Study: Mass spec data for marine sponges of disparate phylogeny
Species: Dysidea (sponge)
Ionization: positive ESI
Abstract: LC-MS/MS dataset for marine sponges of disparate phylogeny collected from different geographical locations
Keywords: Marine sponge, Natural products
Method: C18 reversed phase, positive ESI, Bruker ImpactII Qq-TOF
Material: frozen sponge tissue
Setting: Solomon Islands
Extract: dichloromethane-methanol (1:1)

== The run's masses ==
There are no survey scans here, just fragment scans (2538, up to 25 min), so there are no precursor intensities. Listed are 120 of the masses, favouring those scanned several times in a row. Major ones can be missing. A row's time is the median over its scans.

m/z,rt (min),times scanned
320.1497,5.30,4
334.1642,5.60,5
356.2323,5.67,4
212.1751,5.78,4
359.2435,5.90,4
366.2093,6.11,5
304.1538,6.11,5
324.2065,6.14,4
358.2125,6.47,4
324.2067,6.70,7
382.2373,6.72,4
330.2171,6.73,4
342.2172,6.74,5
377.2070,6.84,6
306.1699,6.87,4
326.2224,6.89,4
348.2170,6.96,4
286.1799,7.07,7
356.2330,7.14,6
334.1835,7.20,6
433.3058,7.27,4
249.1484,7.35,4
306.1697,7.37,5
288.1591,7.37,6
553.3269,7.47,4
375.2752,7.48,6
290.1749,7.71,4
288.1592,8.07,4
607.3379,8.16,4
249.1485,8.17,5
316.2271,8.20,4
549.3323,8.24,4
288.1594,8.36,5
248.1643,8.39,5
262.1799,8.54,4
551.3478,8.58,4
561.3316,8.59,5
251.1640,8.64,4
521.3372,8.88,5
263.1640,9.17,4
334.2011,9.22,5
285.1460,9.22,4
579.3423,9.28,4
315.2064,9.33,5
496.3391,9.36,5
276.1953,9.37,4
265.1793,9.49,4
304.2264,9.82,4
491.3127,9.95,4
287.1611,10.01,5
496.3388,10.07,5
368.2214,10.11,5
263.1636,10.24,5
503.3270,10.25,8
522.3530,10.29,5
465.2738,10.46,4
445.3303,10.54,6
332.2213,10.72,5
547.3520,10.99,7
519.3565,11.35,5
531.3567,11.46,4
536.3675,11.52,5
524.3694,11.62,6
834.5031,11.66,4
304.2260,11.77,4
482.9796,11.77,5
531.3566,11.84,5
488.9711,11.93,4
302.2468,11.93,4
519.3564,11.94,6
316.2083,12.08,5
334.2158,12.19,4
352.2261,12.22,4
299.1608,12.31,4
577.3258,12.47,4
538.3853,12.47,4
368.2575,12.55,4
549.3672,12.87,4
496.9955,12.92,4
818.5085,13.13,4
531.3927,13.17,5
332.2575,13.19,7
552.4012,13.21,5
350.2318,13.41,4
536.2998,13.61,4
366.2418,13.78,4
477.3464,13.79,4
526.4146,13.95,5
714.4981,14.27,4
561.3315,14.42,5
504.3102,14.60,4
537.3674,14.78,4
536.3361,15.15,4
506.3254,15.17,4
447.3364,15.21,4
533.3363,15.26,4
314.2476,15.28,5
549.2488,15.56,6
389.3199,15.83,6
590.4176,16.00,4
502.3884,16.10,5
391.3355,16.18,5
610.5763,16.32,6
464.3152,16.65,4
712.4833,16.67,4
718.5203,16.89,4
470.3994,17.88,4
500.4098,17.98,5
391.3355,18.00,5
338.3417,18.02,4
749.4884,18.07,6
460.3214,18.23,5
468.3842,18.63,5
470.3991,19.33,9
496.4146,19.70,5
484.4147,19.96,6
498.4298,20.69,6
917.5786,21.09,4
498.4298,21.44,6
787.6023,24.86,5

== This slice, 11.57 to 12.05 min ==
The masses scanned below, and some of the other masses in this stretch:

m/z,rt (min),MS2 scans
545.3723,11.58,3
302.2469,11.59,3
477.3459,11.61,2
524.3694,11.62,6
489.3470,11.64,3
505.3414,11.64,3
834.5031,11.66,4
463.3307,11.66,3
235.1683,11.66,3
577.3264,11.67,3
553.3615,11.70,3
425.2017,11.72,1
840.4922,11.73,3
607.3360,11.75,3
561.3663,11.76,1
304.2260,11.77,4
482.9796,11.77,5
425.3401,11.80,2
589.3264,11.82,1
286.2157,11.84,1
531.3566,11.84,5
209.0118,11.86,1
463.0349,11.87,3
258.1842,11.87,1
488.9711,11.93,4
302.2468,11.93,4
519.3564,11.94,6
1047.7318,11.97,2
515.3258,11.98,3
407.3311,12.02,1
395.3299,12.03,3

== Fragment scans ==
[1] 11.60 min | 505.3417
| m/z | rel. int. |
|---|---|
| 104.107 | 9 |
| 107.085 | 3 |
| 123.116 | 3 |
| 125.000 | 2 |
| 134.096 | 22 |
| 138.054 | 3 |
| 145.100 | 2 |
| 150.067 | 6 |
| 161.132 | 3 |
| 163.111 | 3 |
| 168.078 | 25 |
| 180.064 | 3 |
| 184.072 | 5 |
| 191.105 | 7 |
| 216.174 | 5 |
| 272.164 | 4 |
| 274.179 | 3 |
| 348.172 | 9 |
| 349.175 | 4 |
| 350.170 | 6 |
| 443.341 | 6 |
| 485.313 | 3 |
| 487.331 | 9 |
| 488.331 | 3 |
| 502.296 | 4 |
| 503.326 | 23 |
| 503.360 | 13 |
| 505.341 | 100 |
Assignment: Neutral losses: H2O to 487.331. Ranked ion formulas (unconfirmed): C32H45N2O3+, score 0.86. Top candidate: [M+H]+ of C32H44N2O3. If C32H45N2O3+: assigned ions: 487.331 C32H43N2O2+, 443.341 C31H43N2+, 274.179 C17H24NO2+, 272.164 C17H22NO2+, 216.174 C15H22N+, 180.064 C9H10NO3+, 163.111 C11H15O+, 161.132 C12H17+, 145.100 C11H13+, 138.054 C7H8NO2+, 134.096 C9H12N+, 123.116 C9H15+, 107.085 C8H11+, 104.107 C5H14NO+.

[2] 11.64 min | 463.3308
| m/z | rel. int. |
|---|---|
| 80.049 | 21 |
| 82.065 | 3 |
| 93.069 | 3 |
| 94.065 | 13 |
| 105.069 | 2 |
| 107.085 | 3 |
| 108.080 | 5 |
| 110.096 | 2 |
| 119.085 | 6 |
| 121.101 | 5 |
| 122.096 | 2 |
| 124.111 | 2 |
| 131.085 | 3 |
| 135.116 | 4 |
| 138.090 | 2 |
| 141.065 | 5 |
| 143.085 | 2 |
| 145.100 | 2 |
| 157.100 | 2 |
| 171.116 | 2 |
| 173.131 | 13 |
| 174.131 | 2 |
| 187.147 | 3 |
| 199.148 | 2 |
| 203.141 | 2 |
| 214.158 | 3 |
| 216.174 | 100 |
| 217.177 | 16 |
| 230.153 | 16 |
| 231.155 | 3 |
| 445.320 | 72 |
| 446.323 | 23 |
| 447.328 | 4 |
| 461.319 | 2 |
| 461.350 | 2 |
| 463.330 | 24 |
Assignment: Composition C30H43N2O2+; not identified further. Confidence 1.00.
Peak formulas, by exact mass: m/z 80.049 C5H6N+; m/z 94.065 C6H8N+; m/z 108.080 C7H10N+; m/z 119.085 C9H11+; m/z 141.065 C6H9N2O2+; m/z 173.131 C13H17+; m/z 216.174 C15H22N+; m/z 230.153 C15H20NO+; m/z 445.320 C30H41N2O+ (H2O lost); m/z 463.330 C30H43N2O2+ (precursor)

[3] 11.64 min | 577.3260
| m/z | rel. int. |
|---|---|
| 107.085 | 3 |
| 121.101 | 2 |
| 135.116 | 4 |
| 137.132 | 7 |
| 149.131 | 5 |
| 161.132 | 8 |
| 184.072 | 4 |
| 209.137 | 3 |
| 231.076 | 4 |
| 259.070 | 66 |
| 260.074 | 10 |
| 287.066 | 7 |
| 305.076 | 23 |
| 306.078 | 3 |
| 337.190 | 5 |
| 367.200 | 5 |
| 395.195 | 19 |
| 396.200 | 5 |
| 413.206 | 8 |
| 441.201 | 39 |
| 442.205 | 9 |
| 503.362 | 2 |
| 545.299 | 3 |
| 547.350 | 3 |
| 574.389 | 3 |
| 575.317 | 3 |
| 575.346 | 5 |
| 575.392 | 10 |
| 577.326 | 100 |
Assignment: Low-mass fragments fit 161.132 C12H17+, 137.132 C10H17+.

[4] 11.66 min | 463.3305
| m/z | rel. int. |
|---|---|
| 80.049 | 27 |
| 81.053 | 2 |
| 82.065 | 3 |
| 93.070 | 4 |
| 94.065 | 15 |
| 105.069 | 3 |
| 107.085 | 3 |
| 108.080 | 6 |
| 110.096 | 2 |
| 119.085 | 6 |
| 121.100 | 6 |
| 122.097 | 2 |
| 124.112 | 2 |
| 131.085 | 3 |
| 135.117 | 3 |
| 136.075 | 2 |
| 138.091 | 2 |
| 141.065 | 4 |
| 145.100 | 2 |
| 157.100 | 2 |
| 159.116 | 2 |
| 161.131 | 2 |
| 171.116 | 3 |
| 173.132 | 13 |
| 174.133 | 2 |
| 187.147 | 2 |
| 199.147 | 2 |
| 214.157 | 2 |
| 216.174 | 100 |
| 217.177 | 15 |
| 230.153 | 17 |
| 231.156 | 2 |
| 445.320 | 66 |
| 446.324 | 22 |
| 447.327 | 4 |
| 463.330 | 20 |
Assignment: Composition C30H43N2O2+; not identified further. Confidence 1.00.
Peak formulas, by exact mass: m/z 80.049 C5H6N+; m/z 94.065 C6H8N+; m/z 108.080 C7H10N+; m/z 119.085 C9H11+; m/z 173.132 C13H17+; m/z 216.174 C15H22N+; m/z 230.153 C15H20NO+; m/z 445.320 C30H41N2O+ (H2O lost); m/z 463.330 C30H43N2O2+ (precursor)

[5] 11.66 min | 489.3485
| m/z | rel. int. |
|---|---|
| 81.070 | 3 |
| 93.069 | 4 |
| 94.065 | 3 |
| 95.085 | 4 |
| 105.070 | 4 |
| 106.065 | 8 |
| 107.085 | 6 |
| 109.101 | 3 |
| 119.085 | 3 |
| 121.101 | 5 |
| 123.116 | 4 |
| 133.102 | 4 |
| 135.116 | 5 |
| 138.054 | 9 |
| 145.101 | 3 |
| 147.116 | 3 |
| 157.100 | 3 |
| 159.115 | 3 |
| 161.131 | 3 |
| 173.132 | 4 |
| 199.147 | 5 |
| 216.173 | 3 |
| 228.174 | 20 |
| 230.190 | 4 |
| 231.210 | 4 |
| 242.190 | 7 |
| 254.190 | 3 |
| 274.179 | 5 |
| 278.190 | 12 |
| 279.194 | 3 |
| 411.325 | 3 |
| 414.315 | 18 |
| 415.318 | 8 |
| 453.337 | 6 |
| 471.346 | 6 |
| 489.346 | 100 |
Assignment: Low-mass fragments fit 173.132 C13H17+, 147.116 C11H15+, 145.101 C11H13+, 133.102 C10H13+, 123.116 C9H15+, 119.085 C9H11+, 109.101 C8H13+, 107.085 C8H11+, 106.065 C7H8N+, 105.070 C8H9+, 95.085 C7H11+, 94.065 C6H8N+, 93.069 C7H9+, 81.070 C6H9+.

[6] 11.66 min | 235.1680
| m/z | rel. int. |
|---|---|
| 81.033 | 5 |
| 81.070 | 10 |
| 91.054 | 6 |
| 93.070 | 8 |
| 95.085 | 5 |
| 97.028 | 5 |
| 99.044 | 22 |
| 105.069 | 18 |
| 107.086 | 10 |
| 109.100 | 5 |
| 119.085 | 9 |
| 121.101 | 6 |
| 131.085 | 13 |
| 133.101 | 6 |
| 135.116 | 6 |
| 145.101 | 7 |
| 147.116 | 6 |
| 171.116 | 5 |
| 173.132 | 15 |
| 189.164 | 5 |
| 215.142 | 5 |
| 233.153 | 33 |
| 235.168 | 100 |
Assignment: C15H23O2+; most likely C15H22O2 as [M+H]+. No structure assigned. Confidence 0.94.
Peak formulas, by exact mass: m/z 81.033 C5H5O+ (C10H18O lost); m/z 81.070 C6H9+ (C9H14O2 lost); m/z 91.054 C7H7+ (C8H16O2 lost); m/z 93.070 C7H9+ (C8H14O2 lost); m/z 95.085 C7H11+ (C8H12O2 lost); m/z 97.028 C5H5O2+ (C10H18 lost); m/z 99.044 C5H7O2+ (C10H16 lost); m/z 105.069 C8H9+ (C7H14O2 lost); m/z 107.086 C8H11+ (C7H12O2 lost); m/z 109.100 C8H13+ (C7H10O2 lost); m/z 119.085 C9H11+ (C6H12O2 lost); m/z 131.085 C10H11+ (C5H12O2 lost); m/z 133.101 C10H13+ (C5H10O2 lost); m/z 145.101 C11H13+ (C4H10O2 lost); m/z 147.116 C11H15+ (C4H8O2 lost); m/z 171.116 C13H15+; m/z 173.132 C13H17+ (C2H6O2 lost); m/z 189.164 C14H21+ (CH2O2 lost); m/z 235.168 C15H23O2+ (precursor)

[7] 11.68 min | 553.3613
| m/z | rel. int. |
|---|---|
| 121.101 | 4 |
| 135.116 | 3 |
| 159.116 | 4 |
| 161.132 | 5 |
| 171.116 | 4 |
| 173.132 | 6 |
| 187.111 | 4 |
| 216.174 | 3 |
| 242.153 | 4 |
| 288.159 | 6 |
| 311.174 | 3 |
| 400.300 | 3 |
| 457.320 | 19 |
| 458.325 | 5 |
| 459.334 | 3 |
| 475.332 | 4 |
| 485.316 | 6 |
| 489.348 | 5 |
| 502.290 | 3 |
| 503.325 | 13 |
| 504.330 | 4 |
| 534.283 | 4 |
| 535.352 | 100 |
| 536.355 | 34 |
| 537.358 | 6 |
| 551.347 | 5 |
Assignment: C33H49N2O5+; most likely C33H48N2O5 as [M+H]+. No structure assigned. Confidence 0.90.
Peak formulas, by exact mass: m/z 159.116 C12H15+; m/z 161.132 C12H17+; m/z 171.116 C13H15+; m/z 173.132 C13H17+; m/z 288.159 C17H22NO3+; m/z 457.320 C31H41N2O+; m/z 485.316 C32H41N2O2+; m/z 489.348 C32H45N2O2+ (CH2O2 + H2O lost); m/z 503.325 C32H43N2O3+; m/z 535.352 C33H47N2O4+ (H2O lost)

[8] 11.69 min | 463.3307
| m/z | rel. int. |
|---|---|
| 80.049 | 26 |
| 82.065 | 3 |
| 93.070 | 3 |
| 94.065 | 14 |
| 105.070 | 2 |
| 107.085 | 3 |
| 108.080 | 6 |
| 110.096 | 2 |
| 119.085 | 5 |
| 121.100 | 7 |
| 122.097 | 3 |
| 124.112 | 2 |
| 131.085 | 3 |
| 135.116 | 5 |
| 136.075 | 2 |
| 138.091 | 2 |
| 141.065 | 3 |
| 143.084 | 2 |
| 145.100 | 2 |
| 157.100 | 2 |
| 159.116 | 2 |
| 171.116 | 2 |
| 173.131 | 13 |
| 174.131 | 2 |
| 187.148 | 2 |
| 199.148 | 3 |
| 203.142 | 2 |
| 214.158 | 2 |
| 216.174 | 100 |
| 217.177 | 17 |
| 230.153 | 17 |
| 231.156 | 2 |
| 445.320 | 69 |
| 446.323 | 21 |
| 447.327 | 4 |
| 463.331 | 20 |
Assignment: Composition C30H43N2O2+; not identified further. Confidence 1.00.
Peak formulas, by exact mass: m/z 80.049 C5H6N+; m/z 94.065 C6H8N+; m/z 108.080 C7H10N+; m/z 119.085 C9H11+; m/z 173.131 C13H17+; m/z 216.174 C15H22N+; m/z 230.153 C15H20NO+; m/z 445.320 C30H41N2O+ (H2O lost); m/z 463.331 C30H43N2O2+ (precursor)

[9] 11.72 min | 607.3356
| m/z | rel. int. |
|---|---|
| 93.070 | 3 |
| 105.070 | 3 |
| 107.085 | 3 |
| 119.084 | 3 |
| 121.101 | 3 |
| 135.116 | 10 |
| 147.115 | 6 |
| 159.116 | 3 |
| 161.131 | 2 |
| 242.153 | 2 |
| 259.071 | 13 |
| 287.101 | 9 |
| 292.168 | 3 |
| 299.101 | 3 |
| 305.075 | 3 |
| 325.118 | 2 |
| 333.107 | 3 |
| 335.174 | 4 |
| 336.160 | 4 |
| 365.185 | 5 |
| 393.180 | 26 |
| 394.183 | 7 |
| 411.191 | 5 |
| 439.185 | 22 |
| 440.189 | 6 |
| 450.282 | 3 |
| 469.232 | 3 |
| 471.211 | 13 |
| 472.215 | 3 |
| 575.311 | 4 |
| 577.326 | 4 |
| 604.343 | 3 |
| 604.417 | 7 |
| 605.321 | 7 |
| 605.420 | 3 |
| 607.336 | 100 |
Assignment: Neutral losses: CH2O to 577.326, CH4O to 575.311. Low-mass fragments fit 107.085 C8H11+, 105.070 C8H9+, 93.070 C7H9+.

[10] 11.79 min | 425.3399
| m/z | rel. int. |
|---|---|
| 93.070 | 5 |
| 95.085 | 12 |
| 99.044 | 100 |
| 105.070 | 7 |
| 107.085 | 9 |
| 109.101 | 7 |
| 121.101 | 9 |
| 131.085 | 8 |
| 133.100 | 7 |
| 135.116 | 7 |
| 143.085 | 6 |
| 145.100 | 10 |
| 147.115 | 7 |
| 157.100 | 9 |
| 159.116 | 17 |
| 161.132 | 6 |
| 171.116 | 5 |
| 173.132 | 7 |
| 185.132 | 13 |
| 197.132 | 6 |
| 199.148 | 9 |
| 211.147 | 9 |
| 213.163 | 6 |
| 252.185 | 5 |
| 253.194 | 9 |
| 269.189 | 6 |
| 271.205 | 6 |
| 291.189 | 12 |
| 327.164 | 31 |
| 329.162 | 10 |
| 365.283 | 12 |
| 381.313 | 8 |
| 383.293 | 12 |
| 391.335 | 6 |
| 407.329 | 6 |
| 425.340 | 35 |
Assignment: Composition C29H45O2+; not identified further. Confidence 0.99. Likely class: Steroids and steroid derivatives.
Peak formulas, by exact mass: m/z 93.070 C7H9+; m/z 95.085 C7H11+; m/z 99.044 C5H7O2+; m/z 105.070 C8H9+; m/z 107.085 C8H11+; m/z 109.101 C8H13+; m/z 131.085 C10H11+; m/z 133.100 C10H13+; m/z 143.085 C11H11+; m/z 145.100 C11H13+; m/z 157.100 C12H13+; m/z 159.116 C12H15+; m/z 161.132 C12H17+; m/z 171.116 C13H15+; m/z 173.132 C13H17+; m/z 185.132 C14H17+; m/z 197.132 C15H17+; m/z 199.148 C15H19+; m/z 211.147 C16H19+; m/z 213.163 C16H21+; m/z 253.194 C19H25+ (C10H20O2 lost); m/z 269.189 C19H25O+ (C10H20O lost); m/z 271.205 C19H27O+ (C10H18O lost); m/z 365.283 C26H37O+ (C3H8O lost); m/z 381.313 C27H41O+ (C2H4O lost); m/z 383.293 C26H39O2+ (C3H6 lost); m/z 407.329 C29H43O+ (H2O lost); m/z 425.340 C29H45O2+ (precursor)

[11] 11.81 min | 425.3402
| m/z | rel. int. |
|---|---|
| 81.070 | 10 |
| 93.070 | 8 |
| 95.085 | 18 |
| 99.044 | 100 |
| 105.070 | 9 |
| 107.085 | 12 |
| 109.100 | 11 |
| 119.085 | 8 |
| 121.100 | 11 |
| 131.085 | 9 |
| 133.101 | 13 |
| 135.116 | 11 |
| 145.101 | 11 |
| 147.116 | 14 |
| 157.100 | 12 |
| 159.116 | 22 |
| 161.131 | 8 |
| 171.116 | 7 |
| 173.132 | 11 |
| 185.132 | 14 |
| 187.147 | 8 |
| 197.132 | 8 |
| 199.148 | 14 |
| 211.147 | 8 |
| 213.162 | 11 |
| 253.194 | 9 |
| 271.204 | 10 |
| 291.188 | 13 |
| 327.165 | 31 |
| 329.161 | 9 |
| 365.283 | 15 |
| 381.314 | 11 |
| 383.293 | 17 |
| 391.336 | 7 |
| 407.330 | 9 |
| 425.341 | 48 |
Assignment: Composition C29H45O2+; not identified further. Confidence 0.99. Likely class: Steroids and steroid derivatives.
Peak formulas, by exact mass: m/z 81.070 C6H9+; m/z 93.070 C7H9+; m/z 95.085 C7H11+; m/z 99.044 C5H7O2+; m/z 105.070 C8H9+; m/z 107.085 C8H11+; m/z 109.100 C8H13+; m/z 119.085 C9H11+; m/z 131.085 C10H11+; m/z 133.101 C10H13+; m/z 145.101 C11H13+; m/z 147.116 C11H15+; m/z 159.116 C12H15+; m/z 171.116 C13H15+; m/z 173.132 C13H17+; m/z 185.132 C14H17+; m/z 197.132 C15H17+; m/z 199.148 C15H19+; m/z 211.147 C16H19+; m/z 213.162 C16H21+; m/z 253.194 C19H25+ (C10H20O2 lost); m/z 271.204 C19H27O+ (C10H18O lost); m/z 365.283 C26H37O+ (C3H8O lost); m/z 381.314 C27H41O+ (C2H4O lost); m/z 383.293 C26H39O2+ (C3H6 lost); m/z 407.330 C29H43O+ (H2O lost); m/z 425.341 C29H45O2+ (precursor)

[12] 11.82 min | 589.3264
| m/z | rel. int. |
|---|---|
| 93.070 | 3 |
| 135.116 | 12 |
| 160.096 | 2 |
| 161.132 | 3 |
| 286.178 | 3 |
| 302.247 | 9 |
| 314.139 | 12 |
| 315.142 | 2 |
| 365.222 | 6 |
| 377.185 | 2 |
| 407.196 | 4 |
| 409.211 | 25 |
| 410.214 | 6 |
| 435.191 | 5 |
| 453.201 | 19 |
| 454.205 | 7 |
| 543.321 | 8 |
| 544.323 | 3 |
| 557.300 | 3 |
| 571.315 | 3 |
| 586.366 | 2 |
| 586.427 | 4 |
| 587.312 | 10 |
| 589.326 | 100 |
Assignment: Neutral losses: H2O to 571.315, CH4O to 557.300, CH2O2 to 543.321. Ranked ion formulas (unconfirmed): C35H45N2O6+, score 0.75. Top candidate: [M+H]+ of C35H44N2O6. If C35H45N2O6+: assigned product ions: 571.315 C35H43N2O5+, 557.300 C34H41N2O5+, 543.321 C34H43N2O4+, 453.201 C25H29N2O6+, 435.191 C25H27N2O5+, 409.211 C24H29N2O4+, 407.196 C24H27N2O4+, 377.185 C23H25N2O3+, 365.222 C23H29N2O2+, 314.139 C18H20NO4+, 302.247 C20H32NO+, 161.132 C12H17+, 160.096 C7H14NO3+, 93.070 C7H9+.

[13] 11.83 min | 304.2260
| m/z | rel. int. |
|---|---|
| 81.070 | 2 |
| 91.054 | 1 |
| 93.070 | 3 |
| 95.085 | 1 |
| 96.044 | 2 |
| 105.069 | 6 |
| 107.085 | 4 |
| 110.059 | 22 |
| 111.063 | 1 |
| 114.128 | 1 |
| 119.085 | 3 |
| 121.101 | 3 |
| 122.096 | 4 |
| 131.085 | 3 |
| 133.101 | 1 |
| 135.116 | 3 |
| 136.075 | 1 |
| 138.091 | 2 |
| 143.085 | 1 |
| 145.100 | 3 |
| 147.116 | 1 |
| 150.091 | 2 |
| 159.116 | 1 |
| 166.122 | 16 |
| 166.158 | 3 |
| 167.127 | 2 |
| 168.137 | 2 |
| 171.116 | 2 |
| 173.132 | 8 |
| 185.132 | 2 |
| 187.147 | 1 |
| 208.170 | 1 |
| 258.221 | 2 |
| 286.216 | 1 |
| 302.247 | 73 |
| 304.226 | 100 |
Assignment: Composition C19H30NO2+; not identified further.

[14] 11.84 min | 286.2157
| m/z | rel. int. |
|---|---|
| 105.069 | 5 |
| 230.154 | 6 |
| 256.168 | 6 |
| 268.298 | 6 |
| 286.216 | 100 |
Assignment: Tentative composition C19H28NO+. Confidence 0.90.
Peak formulas, by exact mass: m/z 105.069 C8H9+ (C11H19NO lost); m/z 230.154 C15H20NO+ (C4H8 lost); m/z 256.168 C17H22NO+ (C2H6 lost); m/z 286.216 C19H28NO+ (precursor)

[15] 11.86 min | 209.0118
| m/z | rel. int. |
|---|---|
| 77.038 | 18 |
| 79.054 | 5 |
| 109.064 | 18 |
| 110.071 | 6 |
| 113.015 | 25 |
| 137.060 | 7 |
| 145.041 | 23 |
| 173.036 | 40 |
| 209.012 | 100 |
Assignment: Neutral losses: HCl to 173.036. Low-mass fragments fit 77.038 C6H5+. Ranked ion formulas (unconfirmed): C8H11Cl2O2+, score 0.18.

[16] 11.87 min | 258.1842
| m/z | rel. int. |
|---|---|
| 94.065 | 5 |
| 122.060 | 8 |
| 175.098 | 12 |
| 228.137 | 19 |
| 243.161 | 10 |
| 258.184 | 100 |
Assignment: C17H24NO+; most likely C17H23NO as [M+H]+. No structure assigned. Confidence 0.89.
Peak formulas, by exact mass: m/z 94.065 C6H8N+ (C11H16O lost); m/z 122.060 C7H8NO+ (C10H16 lost); m/z 175.098 C11H13NO+•; m/z 228.137 C15H18NO+ (C2H6 lost); m/z 243.161 C16H21NO+•; m/z 258.184 C17H24NO+ (precursor)

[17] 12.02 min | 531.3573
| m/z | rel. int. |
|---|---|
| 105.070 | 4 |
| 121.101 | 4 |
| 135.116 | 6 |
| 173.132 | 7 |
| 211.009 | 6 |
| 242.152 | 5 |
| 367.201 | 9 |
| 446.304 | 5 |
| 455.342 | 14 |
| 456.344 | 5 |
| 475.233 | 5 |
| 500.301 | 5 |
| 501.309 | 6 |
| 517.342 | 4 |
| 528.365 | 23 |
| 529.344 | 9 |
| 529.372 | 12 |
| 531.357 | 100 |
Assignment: Low-mass fragments fit 173.132 C13H17+, 105.070 C8H9+.

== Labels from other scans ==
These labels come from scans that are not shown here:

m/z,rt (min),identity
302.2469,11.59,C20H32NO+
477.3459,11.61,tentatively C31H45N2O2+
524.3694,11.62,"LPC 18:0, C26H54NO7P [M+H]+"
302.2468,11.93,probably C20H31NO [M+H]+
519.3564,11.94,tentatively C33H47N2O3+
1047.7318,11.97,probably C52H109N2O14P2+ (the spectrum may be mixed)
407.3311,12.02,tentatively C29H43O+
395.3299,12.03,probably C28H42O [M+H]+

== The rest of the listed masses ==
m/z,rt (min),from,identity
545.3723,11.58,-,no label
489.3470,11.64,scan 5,no label
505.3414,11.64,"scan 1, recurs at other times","no label (perhaps background, or a peak's tail)"
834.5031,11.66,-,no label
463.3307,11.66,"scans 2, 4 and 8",C30H43N2O2+
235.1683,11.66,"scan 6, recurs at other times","probably C15H22O2 [M+H]+ (perhaps background, or a peak's tail)"
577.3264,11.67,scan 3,no label
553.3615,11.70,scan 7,probably C33H48N2O5 [M+H]+
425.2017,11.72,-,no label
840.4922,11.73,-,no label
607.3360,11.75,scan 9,no label
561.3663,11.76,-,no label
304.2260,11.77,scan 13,probably C19H30NO2+
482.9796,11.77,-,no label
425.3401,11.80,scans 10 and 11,C29H45O2+
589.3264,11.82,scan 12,no label
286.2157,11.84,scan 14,tentatively C19H28NO+
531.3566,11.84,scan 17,no label
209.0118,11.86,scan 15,no label
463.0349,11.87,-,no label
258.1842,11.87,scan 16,probably C17H23NO [M+H]+
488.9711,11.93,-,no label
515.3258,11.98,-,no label